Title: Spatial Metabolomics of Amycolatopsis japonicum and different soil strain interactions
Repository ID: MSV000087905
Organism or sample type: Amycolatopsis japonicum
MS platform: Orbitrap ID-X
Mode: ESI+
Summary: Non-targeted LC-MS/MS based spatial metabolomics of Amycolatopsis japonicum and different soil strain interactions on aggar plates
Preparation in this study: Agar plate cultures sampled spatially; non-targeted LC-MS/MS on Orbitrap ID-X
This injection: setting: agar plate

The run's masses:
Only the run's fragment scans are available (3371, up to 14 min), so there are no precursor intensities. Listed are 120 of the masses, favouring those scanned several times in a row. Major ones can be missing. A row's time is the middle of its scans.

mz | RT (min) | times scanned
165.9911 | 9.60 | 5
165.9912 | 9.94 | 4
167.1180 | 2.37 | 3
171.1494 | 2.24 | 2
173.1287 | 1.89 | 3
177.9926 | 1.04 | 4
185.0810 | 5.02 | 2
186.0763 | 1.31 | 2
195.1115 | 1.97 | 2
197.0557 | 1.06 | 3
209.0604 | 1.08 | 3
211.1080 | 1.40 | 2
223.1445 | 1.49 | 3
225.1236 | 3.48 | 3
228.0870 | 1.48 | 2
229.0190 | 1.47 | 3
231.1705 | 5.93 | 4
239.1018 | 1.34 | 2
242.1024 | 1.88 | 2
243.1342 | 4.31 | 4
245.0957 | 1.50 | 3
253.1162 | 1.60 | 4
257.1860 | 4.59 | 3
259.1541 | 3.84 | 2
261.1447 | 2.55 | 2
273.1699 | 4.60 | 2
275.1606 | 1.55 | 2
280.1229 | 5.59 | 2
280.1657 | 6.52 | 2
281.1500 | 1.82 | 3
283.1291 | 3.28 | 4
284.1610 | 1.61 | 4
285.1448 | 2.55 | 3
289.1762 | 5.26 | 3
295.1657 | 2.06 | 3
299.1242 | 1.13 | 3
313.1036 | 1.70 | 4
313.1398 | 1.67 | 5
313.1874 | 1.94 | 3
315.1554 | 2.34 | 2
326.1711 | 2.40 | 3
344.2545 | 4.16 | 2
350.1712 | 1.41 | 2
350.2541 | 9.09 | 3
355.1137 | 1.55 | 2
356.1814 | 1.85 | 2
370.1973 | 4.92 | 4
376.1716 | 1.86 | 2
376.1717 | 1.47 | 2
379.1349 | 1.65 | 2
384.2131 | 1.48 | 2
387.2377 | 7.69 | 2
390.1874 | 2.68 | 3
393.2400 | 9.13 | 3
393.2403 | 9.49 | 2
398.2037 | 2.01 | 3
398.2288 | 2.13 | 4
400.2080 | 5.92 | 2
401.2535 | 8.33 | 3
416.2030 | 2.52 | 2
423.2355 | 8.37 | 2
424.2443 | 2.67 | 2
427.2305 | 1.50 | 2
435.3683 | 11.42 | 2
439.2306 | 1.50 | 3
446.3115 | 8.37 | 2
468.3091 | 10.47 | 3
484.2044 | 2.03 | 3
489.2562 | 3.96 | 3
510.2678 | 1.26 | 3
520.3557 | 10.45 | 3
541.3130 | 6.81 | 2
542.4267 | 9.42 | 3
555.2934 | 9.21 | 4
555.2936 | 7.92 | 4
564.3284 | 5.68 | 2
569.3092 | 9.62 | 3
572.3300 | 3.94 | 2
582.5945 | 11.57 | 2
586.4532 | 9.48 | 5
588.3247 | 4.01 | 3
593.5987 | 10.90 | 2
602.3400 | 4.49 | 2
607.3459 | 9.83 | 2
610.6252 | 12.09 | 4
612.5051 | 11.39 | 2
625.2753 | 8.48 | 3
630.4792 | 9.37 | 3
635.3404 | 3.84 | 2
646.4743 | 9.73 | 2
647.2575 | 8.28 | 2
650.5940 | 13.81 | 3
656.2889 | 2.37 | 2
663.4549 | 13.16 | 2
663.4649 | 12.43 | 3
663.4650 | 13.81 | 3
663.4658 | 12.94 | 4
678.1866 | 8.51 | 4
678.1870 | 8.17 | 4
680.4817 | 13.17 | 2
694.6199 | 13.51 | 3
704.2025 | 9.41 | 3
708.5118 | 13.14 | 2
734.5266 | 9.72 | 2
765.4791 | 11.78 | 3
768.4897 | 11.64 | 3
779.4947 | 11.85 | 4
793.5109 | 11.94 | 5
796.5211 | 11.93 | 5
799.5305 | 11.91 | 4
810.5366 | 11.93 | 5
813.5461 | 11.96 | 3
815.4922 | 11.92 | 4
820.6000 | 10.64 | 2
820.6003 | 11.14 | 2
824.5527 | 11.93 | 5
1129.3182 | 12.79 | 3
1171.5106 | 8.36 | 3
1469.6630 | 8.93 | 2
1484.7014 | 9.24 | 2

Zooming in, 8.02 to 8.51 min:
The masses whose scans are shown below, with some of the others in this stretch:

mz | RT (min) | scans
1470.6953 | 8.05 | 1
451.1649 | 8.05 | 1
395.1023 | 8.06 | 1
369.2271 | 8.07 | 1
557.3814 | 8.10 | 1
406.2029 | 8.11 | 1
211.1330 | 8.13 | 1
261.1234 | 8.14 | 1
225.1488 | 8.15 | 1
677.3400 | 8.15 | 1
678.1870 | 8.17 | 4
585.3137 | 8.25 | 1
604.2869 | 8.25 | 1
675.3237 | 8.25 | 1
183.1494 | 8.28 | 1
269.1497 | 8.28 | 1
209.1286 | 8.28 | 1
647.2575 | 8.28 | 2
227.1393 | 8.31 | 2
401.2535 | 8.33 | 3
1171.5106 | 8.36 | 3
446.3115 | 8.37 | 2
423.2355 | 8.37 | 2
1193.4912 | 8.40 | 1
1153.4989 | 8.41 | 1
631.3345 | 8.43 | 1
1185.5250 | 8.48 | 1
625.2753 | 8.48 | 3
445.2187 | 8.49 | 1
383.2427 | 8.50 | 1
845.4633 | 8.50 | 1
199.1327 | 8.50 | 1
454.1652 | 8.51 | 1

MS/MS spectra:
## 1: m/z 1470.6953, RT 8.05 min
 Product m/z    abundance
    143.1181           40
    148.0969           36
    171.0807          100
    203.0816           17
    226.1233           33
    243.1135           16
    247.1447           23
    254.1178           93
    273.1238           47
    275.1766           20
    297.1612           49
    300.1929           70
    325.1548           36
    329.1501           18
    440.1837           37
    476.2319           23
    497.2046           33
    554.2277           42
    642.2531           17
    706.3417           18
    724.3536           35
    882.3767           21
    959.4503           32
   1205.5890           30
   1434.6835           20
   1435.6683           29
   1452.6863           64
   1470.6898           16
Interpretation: Losses from the precursor: H2O to 1452.6863. By mass alone: 148.0969 C6H14NO3+, 143.1181 C7H15N2O+. No confident formula. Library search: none.

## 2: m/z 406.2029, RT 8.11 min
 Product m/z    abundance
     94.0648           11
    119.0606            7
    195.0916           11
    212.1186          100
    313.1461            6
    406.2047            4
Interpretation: Ion formula C26H24N5+; adduct and structure open.
Assigned peaks:
- 94.0648: C6H8N+
- 119.0606: C7H7N2+
- 195.0916: C13H11N2+
- 212.1186: C13H14N3+ (C13H10N2 lost)
- 406.2047: C26H24N5+ (precursor)

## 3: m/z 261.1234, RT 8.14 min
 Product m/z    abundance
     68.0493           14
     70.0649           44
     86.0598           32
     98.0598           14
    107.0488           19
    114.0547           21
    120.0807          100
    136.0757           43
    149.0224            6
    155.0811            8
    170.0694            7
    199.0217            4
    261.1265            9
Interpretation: Ion formula C14H17N2O3+; adduct and structure open. Likely class: Carboxylic acids and derivatives.
Assigned peaks:
- 68.0493: C4H6N+ (C10H11NO3 lost)
- 70.0649: C4H8N+ (C10H9NO3 lost)
- 86.0598: C4H8NO+ (C10H9NO2 lost)
- 98.0598: C5H8NO+ (C9H9NO2 lost)
- 107.0488: C7H7O+ (C7H10N2O2 lost)
- 114.0547: C5H8NO2+ (C9H9NO lost)
- 120.0807: C8H10N+ (C6H7NO3 lost)
- 136.0757: C8H10NO+ (C6H7NO2 lost)
- 149.0224: C8H5O3+ (C6H12N2 lost)
- 155.0811: C7H11N2O2+ (C7H6O lost)

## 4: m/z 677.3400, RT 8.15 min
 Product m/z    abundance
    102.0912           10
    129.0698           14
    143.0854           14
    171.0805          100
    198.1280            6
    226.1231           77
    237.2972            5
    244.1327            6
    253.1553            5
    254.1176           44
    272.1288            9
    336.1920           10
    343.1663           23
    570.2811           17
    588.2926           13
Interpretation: By mass alone: 143.0854 C11H11+, 129.0698 C10H9+, 102.0912 C5H12NO+. No confident formula. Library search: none.

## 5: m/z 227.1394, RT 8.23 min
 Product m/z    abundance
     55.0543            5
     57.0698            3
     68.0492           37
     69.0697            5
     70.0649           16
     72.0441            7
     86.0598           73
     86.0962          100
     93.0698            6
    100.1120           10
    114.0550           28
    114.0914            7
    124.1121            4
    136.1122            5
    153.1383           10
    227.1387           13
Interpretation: [M+H]+ of C11H18N2O3. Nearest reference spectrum cyclo(L-Leu-L-4-Hyp), C(C)(C)CC1NC(=O)C2CC(O)CN2C1=O; the fit is partial, so an isomer is as likely. Compound class: Organic acids and derivatives > Carboxylic acids and derivatives.
Assigned peaks:
- 68.0492: C4H6N+ (C7H13NO3 lost)
- 69.0697: C5H9+ (C6H10N2O3 lost)
- 70.0649: C4H8N+ (C7H11NO3 lost)
- 72.0441: C3H6NO+ (C8H13NO2 lost)
- 86.0598: C4H8NO+ (C7H11NO2 lost)
- 86.0962: C5H12N+ (C6H7NO3 lost)
- 93.0698: C7H9+ (C4H10N2O3 lost)
- 114.0550: C5H8NO2+ (C6H11NO lost)
- 114.0914: C6H12NO+ (C5H7NO2 lost)
- 124.1121: C8H14N+ (C3H5NO3 lost)
- 136.1122: C9H14N+ (C2H5NO3 lost)
- 153.1383: C9H17N2+ (C2H2O3 lost)
- 227.1387: C11H19N2O3+ (precursor)

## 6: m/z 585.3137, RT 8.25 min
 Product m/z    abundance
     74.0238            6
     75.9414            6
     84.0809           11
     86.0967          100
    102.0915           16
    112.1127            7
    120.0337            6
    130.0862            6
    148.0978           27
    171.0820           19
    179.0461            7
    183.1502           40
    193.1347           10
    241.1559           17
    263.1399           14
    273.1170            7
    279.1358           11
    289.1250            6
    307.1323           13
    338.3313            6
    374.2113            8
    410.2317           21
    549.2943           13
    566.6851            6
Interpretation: By mass alone: 130.0862 C6H12NO2+, 102.0915 C5H12NO+, 86.0967 C5H12N+, 84.0809 C5H10N+, 74.0238 C2H4NO2+. No confident formula. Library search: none.

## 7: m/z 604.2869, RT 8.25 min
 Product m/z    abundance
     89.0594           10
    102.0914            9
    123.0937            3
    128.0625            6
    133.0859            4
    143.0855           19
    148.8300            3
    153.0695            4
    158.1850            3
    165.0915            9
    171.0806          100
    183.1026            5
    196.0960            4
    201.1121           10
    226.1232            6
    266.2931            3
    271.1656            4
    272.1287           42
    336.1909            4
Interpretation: By mass alone: 165.0915 C10H13O2+, 143.0855 C11H11+, 102.0914 C5H12NO+, 89.0594 C4H9O2+. Candidate ion formulas, none certain: C30H42N3O10+, score 0.21. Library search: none.

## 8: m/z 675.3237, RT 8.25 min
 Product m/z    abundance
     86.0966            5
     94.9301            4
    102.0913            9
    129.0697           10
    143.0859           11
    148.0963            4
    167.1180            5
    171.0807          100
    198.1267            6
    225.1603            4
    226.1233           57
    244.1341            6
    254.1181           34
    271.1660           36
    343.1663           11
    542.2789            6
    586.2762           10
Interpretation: By mass alone: 167.1180 C9H15N2O+, 143.0859 C11H11+, 129.0697 C10H9+, 102.0913 C5H12NO+, 86.0966 C5H12N+. No confident formula. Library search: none.

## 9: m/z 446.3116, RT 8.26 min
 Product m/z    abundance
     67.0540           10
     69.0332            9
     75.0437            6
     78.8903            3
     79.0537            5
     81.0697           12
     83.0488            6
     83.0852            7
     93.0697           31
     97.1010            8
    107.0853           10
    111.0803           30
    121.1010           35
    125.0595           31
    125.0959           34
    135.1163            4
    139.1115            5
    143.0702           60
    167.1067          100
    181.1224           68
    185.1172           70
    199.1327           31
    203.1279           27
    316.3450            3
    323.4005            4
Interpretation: Level 3: related to the [M+NH4]+ ion of Bonactin, CCC(O)CC1CCC(C(C)C(=O)OC(C)CC2CCC(C(C)C(=O)O)O2)O1, with +C2H4 (+28.0313 Da). Formula C23H40O7, [M+NH4]+. The formula is firmer than the structure.
Assigned peaks:
- 79.0537: C6H7+
- 81.0697: C6H9+
- 83.0488: C5H7O+
- 83.0852: C6H11+
- 93.0697: C7H9+
- 97.1010: C7H13+
- 107.0853: C8H11+
- 111.0803: C7H11O+
- 121.1010: C9H13+
- 125.0595: C7H9O2+
- 125.0959: C8H13O+
- 135.1163: C10H15+
- 139.1115: C9H15O+
- 143.0702: C7H11O3+
- 167.1067: C10H15O2+
- 181.1224: C11H17O2+
- 185.1172: C10H17O3+
- 199.1327: C11H19O3+
- 203.1279: C10H19O4+

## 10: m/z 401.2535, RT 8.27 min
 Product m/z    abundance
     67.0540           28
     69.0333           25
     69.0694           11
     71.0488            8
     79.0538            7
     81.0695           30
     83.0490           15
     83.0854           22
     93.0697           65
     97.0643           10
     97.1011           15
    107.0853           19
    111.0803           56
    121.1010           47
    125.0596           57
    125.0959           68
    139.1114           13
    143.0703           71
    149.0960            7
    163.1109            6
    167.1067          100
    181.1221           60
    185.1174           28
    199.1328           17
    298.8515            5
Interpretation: Likely formula C21H36O7 ([M+H]+, ion C21H37O7+). Likely class: Carboxylic acids and derivatives.
Ranked candidates for C21H36O7 [M+H]+:
- Bonactin, CCC(O)CC1CCC(C(C)C(=O)OC(C)CC2CCC(C(C)C(=O)O)O2)O1: 46%
- Feigrisolide C, CCC(O)CC1CCC(O)C(C)C(=O)OC(C)CC2CCC(O2)C(C)C(=O)O1: 16%
- homononactyl nonactate, CCC(CC1CCC(C(C)C(=O)O)O1)OC(=O)C(C)C1CCC(CC(C)O)O1: 11%
- something else: 27%
Assigned peaks:
- 67.0540: C5H7+
- 69.0333: C4H5O+
- 69.0694: C5H9+
- 71.0488: C4H7O+
- 79.0538: C6H7+
- 81.0695: C6H9+
- 83.0490: C5H7O+
- 83.0854: C6H11+
- 93.0697: C7H9+
- 97.0643: C6H9O+
- 97.1011: C7H13+
- 107.0853: C8H11+
- 111.0803: C7H11O+
- 121.1010: C9H13+
- 125.0596: C7H9O2+
- 125.0959: C8H13O+
- 139.1114: C9H15O+
- 143.0703: C7H11O3+
- 149.0960: C10H13O+
- 163.1109: C11H15O+
- 167.1067: C10H15O2+
- 181.1221: C11H17O2+
- 185.1174: C10H17O3+
- 199.1328: C11H19O3+

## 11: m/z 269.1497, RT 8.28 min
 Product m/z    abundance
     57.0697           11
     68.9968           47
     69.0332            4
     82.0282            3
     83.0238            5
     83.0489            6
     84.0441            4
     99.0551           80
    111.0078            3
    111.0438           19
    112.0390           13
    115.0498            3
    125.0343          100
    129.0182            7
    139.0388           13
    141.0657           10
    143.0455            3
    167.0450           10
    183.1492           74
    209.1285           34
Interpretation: Likely formula C13H20N2O4 ([M+H]+, ion C13H21N2O4+).
Assigned peaks:
- 57.0697: C4H9+
- 68.9968: C3HO2+
- 69.0332: C4H5O+
- 83.0238: C3H3N2O+ (C10H18O3 lost)
- 83.0489: C5H7O+ (C8H14N2O3 lost)
- 84.0441: C4H6NO+ (C9H15NO3 lost)
- 99.0551: C4H7N2O+ (C9H14O3 lost)
- 111.0438: C6H7O2+ (C7H14N2O2 lost)
- 112.0390: C5H6NO2+ (C8H15NO2 lost)
- 125.0343: C5H5N2O2+ (C8H16O2 lost)
- 129.0182: C5H5O4+ (C8H16N2 lost)
- 139.0388: C7H7O3+ (C6H14N2O lost)
- 141.0657: C6H9N2O2+ (C7H12O2 lost)
- 167.0450: C7H7N2O3+ (C6H14O lost)
- 183.1492: C10H19N2O+ (C3H2O3 lost)
- 209.1285: C11H17N2O2+ (C2H4O2 lost)

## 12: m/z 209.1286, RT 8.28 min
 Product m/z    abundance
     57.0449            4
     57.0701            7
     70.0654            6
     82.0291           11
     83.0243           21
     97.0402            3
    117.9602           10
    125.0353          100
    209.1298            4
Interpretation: Ion formula C11H17N2O2+; adduct and structure open.
Assigned peaks:
- 57.0701: C4H9+ (C7H8N2O2 lost)
- 70.0654: C4H8N+ (C7H9NO2 lost)
- 82.0291: C4H4NO+ (C7H13NO lost)
- 83.0243: C3H3N2O+ (C8H14O lost)
- 125.0353: C5H5N2O2+ (C6H12 lost)
- 209.1298: C11H17N2O2+ (precursor)

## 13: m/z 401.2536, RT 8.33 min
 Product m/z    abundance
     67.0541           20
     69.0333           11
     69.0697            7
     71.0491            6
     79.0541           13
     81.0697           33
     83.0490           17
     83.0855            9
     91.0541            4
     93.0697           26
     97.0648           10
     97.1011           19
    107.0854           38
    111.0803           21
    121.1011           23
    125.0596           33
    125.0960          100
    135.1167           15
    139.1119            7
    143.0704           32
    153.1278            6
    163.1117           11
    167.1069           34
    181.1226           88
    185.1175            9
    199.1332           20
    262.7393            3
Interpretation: Likely formula C21H36O7 ([M+H]+, ion C21H37O7+). Likely class: Carboxylic acids and derivatives.
Ranked candidates for C21H36O7 [M+H]+:
- Bonactin, CCC(O)CC1CCC(C(C)C(=O)OC(C)CC2CCC(C(C)C(=O)O)O2)O1: 47%
- Feigrisolide C, CCC(O)CC1CCC(O)C(C)C(=O)OC(C)CC2CCC(O2)C(C)C(=O)O1: 16%
- homononactyl nonactate, CCC(CC1CCC(C(C)C(=O)O)O1)OC(=O)C(C)C1CCC(CC(C)O)O1: 11%
- something else: 26%
Assigned peaks:
- 67.0541: C5H7+
- 69.0333: C4H5O+
- 69.0697: C5H9+
- 71.0491: C4H7O+
- 79.0541: C6H7+
- 81.0697: C6H9+
- 83.0490: C5H7O+
- 83.0855: C6H11+
- 91.0541: C7H7+
- 93.0697: C7H9+
- 97.0648: C6H9O+
- 97.1011: C7H13+
- 107.0854: C8H11+
- 111.0803: C7H11O+
- 121.1011: C9H13+
- 125.0596: C7H9O2+
- 125.0960: C8H13O+
- 135.1167: C10H15+
- 139.1119: C9H15O+
- 143.0704: C7H11O3+
- 153.1278: C10H17O+
- 163.1117: C11H15O+
- 167.1069: C10H15O2+
- 181.1226: C11H17O2+
- 185.1175: C10H17O3+
- 199.1332: C11H19O3+

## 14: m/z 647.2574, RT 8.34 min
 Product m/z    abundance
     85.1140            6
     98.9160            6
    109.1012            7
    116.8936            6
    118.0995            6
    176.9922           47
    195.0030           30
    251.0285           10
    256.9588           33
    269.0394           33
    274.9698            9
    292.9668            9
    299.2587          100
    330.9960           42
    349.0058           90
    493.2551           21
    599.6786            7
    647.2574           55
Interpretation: Likely formula C24H50O14P2 ([M+Na]+, ion C24H50NaO14P2+).
Ranked candidates for C24H50O14P2 [M+Na]+:
- CCC(C)CCCCCCCCCCC(=O)OCC(O)COP(=O)(O)OCC(O)COP(=O)(O)OCC(O)CO (in silico): 7%
- CCCCCCCCCCCCCCC(=O)OCC(O)COP(=O)(O)OCC(O)COP(=O)(O)OCC(O)CO (in silico): 3%
- something else: 90%
Assigned peaks:
- 109.1012: C8H13+
- 176.9922: C3H7NaO5P+
- 195.0030: C3H9NaO6P+
- 251.0285: C6H13NaO7P+
- 256.9588: C3H8NaO8P2+
- 274.9698: C3H10NaO9P2+
- 299.2587: C18H35O3+
- 330.9960: C6H14NaO10P2+
- 647.2574: C24H50NaO14P2+ (precursor)

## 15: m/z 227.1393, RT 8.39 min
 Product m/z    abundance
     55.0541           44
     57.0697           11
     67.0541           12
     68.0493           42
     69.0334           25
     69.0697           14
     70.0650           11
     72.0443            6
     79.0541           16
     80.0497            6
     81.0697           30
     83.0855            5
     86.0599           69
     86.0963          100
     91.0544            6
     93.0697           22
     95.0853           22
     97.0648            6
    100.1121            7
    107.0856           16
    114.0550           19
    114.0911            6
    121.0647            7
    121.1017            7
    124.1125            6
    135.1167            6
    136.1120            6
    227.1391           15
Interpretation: Likely formula C11H18N2O3 ([M+H]+, ion C11H19N2O3+). Likely class: Carboxylic acids and derivatives.
Ranked candidates for C11H18N2O3 [M+H]+:
- cyclo(L-Leu-L-4-Hyp), CC(C)CC1NC(=O)C2CC(O)CN2C1=O: 6%
- CC(C)CC1NC(=O)C2C(O)CCN2C1=O: 6%
- CCC(C)C1NC(=O)C2CC(O)CN2C1=O: 5%
- CCC(C)C1NC(=O)C2C(O)CCN2C1=O: 5%
- something else: 78%
Assigned peaks:
- 55.0541: C4H7+ (C7H12N2O3 lost)
- 57.0697: C4H9+ (C7H10N2O3 lost)
- 67.0541: C5H7+ (C6H12N2O3 lost)
- 68.0493: C4H6N+ (C7H13NO3 lost)
- 69.0334: C4H5O+ (C7H14N2O2 lost)
- 69.0697: C5H9+ (C6H10N2O3 lost)
- 70.0650: C4H8N+ (C7H11NO3 lost)
- 72.0443: C3H6NO+ (C8H13NO2 lost)
- 79.0541: C6H7+ (C5H12N2O3 lost)
- 80.0497: C5H6N+ (C6H13NO3 lost)
- 81.0697: C6H9+ (C5H10N2O3 lost)
- 83.0855: C6H11+ (C5H8N2O3 lost)
- 86.0599: C4H8NO+ (C7H11NO2 lost)
- 86.0963: C5H12N+ (C6H7NO3 lost)
- 91.0544: C7H7+ (C4H12N2O3 lost)
- 93.0697: C7H9+ (C4H10N2O3 lost)
- 95.0853: C7H11+ (C4H8N2O3 lost)
- 97.0648: C6H9O+ (C5H10N2O2 lost)
- 100.1121: C6H14N+ (C5H5NO3 lost)
- 107.0856: C8H11+ (C3H8N2O3 lost)
- 114.0550: C5H8NO2+ (C6H11NO lost)
- 114.0911: C6H12NO+ (C5H7NO2 lost)
- 121.0647: C8H9O+ (C3H10N2O2 lost)
- 121.1017: C9H13+ (C2H6N2O3 lost)
- 124.1125: C8H14N+ (C3H5NO3 lost)
- 135.1167: C10H15+ (CH4N2O3 lost)
- 136.1120: C9H14N+ (C2H5NO3 lost)
- 227.1391: C11H19N2O3+ (precursor)

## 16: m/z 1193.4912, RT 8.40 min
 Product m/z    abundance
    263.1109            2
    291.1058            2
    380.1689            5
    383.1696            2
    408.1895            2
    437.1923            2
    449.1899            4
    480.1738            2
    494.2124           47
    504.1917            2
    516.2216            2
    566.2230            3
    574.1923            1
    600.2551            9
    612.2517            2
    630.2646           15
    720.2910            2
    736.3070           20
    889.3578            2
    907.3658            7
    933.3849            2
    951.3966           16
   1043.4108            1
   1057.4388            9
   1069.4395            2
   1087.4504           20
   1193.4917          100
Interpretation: Tentatively CC=Cc1ccccc1C=CC(=O)NC(C(=O)NC(C)C(=O)NC(CC(=O)O)C(=O)NCC(=O)NC(C(=O)N1CCCC1C(=O)NC(C(=O)NC(Cc1c[nH]c2ccccc12)C(N)=O)C(O)c1ccc(OC)cc1)C(O)c1ccccc1)C(C)O or a related isomer (C60H70N10O15, [M+Na]+). Another ion of the same compound would help confirm this.

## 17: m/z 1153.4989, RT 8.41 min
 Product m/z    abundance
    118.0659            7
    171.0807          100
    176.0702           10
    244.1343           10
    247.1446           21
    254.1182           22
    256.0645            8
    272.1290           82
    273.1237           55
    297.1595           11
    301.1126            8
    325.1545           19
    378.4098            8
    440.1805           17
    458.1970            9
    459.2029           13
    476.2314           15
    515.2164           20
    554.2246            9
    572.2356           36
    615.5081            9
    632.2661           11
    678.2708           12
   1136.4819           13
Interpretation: Best ion formula, uncertain: C60H69N10O14+.
Ranked candidates for C60H68N10O14 [M+H]+:
- CC=Cc1ccccc1C=CC(=O)NC(C(=O)NC(C)C(=O)NC(CC(=O)N1CC(=O)NC(C(O)c2ccccc2)C(=O)N2CCCC2C(=O)NC(C(O)c2ccc(OC)cc2)C(=O)NC(Cc2c[nH]c3ccccc23)C1=O)C(N)=O)C(C)O: 16%
- something else: 84%
Assigned peaks:
- 118.0659: C8H8N+
- 171.0807: C12H11O+
- 176.0702: C10H10NO2+
- 247.1446: C14H19N2O2+
- 254.1182: C16H16NO2+
- 272.1290: C16H18NO3+
- 273.1237: C15H17N2O3+
- 297.1595: C18H21N2O2+
- 301.1126: C10H21O10+
- 325.1545: C19H21N2O3+
- 378.4098: C26H52N+
- 440.1805: C23H26N3O6+

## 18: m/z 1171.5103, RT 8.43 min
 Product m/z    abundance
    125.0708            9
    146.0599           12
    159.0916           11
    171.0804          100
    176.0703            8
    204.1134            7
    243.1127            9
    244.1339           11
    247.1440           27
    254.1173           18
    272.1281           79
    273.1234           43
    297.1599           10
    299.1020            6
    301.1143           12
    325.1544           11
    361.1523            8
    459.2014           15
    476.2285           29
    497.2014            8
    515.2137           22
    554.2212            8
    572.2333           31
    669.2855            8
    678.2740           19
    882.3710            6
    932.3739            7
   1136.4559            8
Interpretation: Elutes with scan 16, and together they fit one molecule, C60H70N10O15, as [M+Na]+ there and [M+H]+ here. Tentatively CC=Cc1ccccc1C=CC(=O)NC(C(=O)NC(C)C(=O)NC(CC(=O)O)C(=O)NCC(=O)NC(C(=O)N1CCCC1C(=O)NC(C(=O)NC(Cc1c[nH]c2ccccc12)C(N)=O)C(O)c1ccc(OC)cc1)C(O)c1ccccc1)C(C)O or a related isomer (C60H70N10O15, [M+H]+). Likely class: Polypeptides.
Ranked candidates for C60H70N10O15 [M+H]+:
- CC=Cc1ccccc1C=CC(=O)NC(C(=O)NC(C)C(=O)NC(CC(=O)O)C(=O)NCC(=O)NC(C(=O)N1CCCC1C(=O)NC(C(=O)NC(Cc1c[nH]c2ccccc12)C(N)=O)C(O)c1ccc(OC)cc1)C(O)c1ccccc1)C(C)O: 38%
- something else: 62%
Assigned peaks:
- 125.0708: C6H9N2O+
- 146.0599: C9H8NO+
- 159.0916: C10H11N2+
- 171.0804: C12H11O+
- 176.0703: C10H10NO2+
- 204.1134: C11H14N3O+
- 243.1127: C14H15N2O2+
- 244.1339: C15H18NO2+
- 247.1440: C14H19N2O2+
- 254.1173: C16H16NO2+
- 272.1281: C16H18NO3+
- 273.1234: C15H17N2O3+
- 297.1599: C18H21N2O2+
- 299.1020: C16H15N2O4+
- 325.1544: C19H21N2O3+

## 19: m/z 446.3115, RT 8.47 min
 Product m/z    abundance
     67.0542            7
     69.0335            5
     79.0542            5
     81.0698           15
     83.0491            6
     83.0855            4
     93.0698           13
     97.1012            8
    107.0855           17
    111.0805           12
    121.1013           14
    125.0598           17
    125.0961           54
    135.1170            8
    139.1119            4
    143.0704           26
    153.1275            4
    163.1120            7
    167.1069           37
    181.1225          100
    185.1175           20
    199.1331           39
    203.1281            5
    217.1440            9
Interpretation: Likely formula C23H40O7 ([M+NH4]+, ion C23H44NO7+).
Assigned peaks:
- 67.0542: C5H7+
- 69.0335: C4H5O+
- 79.0542: C6H7+
- 81.0698: C6H9+
- 83.0491: C5H7O+
- 93.0698: C7H9+
- 97.1012: C7H13+
- 107.0855: C8H11+
- 111.0805: C7H11O+
- 121.1013: C9H13+
- 125.0598: C7H9O2+
- 125.0961: C8H13O+
- 135.1170: C10H15+
- 139.1119: C9H15O+
- 143.0704: C7H11O3+
- 163.1120: C11H15O+
- 167.1069: C10H15O2+
- 181.1225: C11H17O2+
- 185.1175: C10H17O3+
- 199.1331: C11H19O3+
- 203.1281: C10H19O4+
- 217.1440: C11H21O4+

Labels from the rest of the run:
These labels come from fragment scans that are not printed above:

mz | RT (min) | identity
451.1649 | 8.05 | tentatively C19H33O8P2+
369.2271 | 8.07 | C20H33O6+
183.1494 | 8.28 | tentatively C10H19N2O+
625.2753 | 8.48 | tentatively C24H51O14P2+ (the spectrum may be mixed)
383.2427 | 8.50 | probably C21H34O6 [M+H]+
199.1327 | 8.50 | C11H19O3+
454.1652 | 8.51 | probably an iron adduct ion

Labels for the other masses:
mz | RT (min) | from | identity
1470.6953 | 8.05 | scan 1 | not assigned
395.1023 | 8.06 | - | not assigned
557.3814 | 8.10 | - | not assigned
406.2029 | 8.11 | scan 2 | C26H24N5+
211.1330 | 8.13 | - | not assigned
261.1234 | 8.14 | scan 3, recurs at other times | C14H17N2O3+ (perhaps background, or a peak's tail)
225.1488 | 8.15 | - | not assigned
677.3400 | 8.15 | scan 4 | not assigned
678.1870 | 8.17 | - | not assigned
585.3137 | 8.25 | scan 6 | not assigned
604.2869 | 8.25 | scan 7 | not assigned
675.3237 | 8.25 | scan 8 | not assigned
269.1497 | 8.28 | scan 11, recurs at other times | probably C13H20N2O4 [M+H]+ (perhaps background, or a peak's tail)
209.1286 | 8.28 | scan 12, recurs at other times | C11H17N2O2+ (perhaps background, or a peak's tail)
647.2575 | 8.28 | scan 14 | probably C24H50O14P2 [M+Na]+
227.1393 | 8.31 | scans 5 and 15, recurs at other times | tentatively cyclo(L-Leu-L-4-Hyp) or an isomer, C11H18N2O3 [M+H]+ (perhaps background, or a peak's tail)
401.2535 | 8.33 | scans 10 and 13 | probably C21H36O7 [M+H]+
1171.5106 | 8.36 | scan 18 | tentatively CC=Cc1ccccc1C=CC(=O)NC(C(=O)NC(C)C(=O)NC(CC(=O)O)C(=O)NCC(=O)NC(C(=O)N1CCCC1C(=O)NC(C(=O)NC(Cc1c[nH]c2ccccc12)C(N)=O)C(O)c1ccc(OC)cc1)C(O)c1ccccc1)C(C)O or an isomer, C60H70N10O15 [M+H]+
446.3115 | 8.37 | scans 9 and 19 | probably C23H40O7 [M+NH4]+
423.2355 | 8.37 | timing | probably [M+Na]+ of the molecule that gives 401.2535 (C21H36O7)
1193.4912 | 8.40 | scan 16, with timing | probably [M+Na]+ of the molecule that gives 1171.5106 (C60H70N10O15)
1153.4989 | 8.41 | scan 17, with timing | probably [M+H-H2O]+ of the molecule that gives 1171.5106 (C60H70N10O15)
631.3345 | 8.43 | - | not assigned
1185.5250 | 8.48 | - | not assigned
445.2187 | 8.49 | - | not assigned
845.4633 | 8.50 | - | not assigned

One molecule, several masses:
- At 8.33 min, 2 masses probably come from one molecule, C21H36O7: 401.2535 [M+H]+ and 423.2355 [M+Na]+.
- At 8.36 min, 3 masses probably come from one molecule, tentatively CC=Cc1ccccc1C=CC(=O)NC(C(=O)NC(C)C(=O)NC(CC(=O)O)C(=O)NCC(=O)NC(C(=O)N1CCCC1C(=O)NC(C(=O)NC(Cc1c[nH]c2ccccc12)C(N)=O)C(O)c1ccc(OC)cc1)C(O)c1ccccc1)C(C)O or an isomer (C60H70N10O15): 1171.5106 [M+H]+, 1193.4912 [M+Na]+ and 1153.4989 [M+H-H2O]+.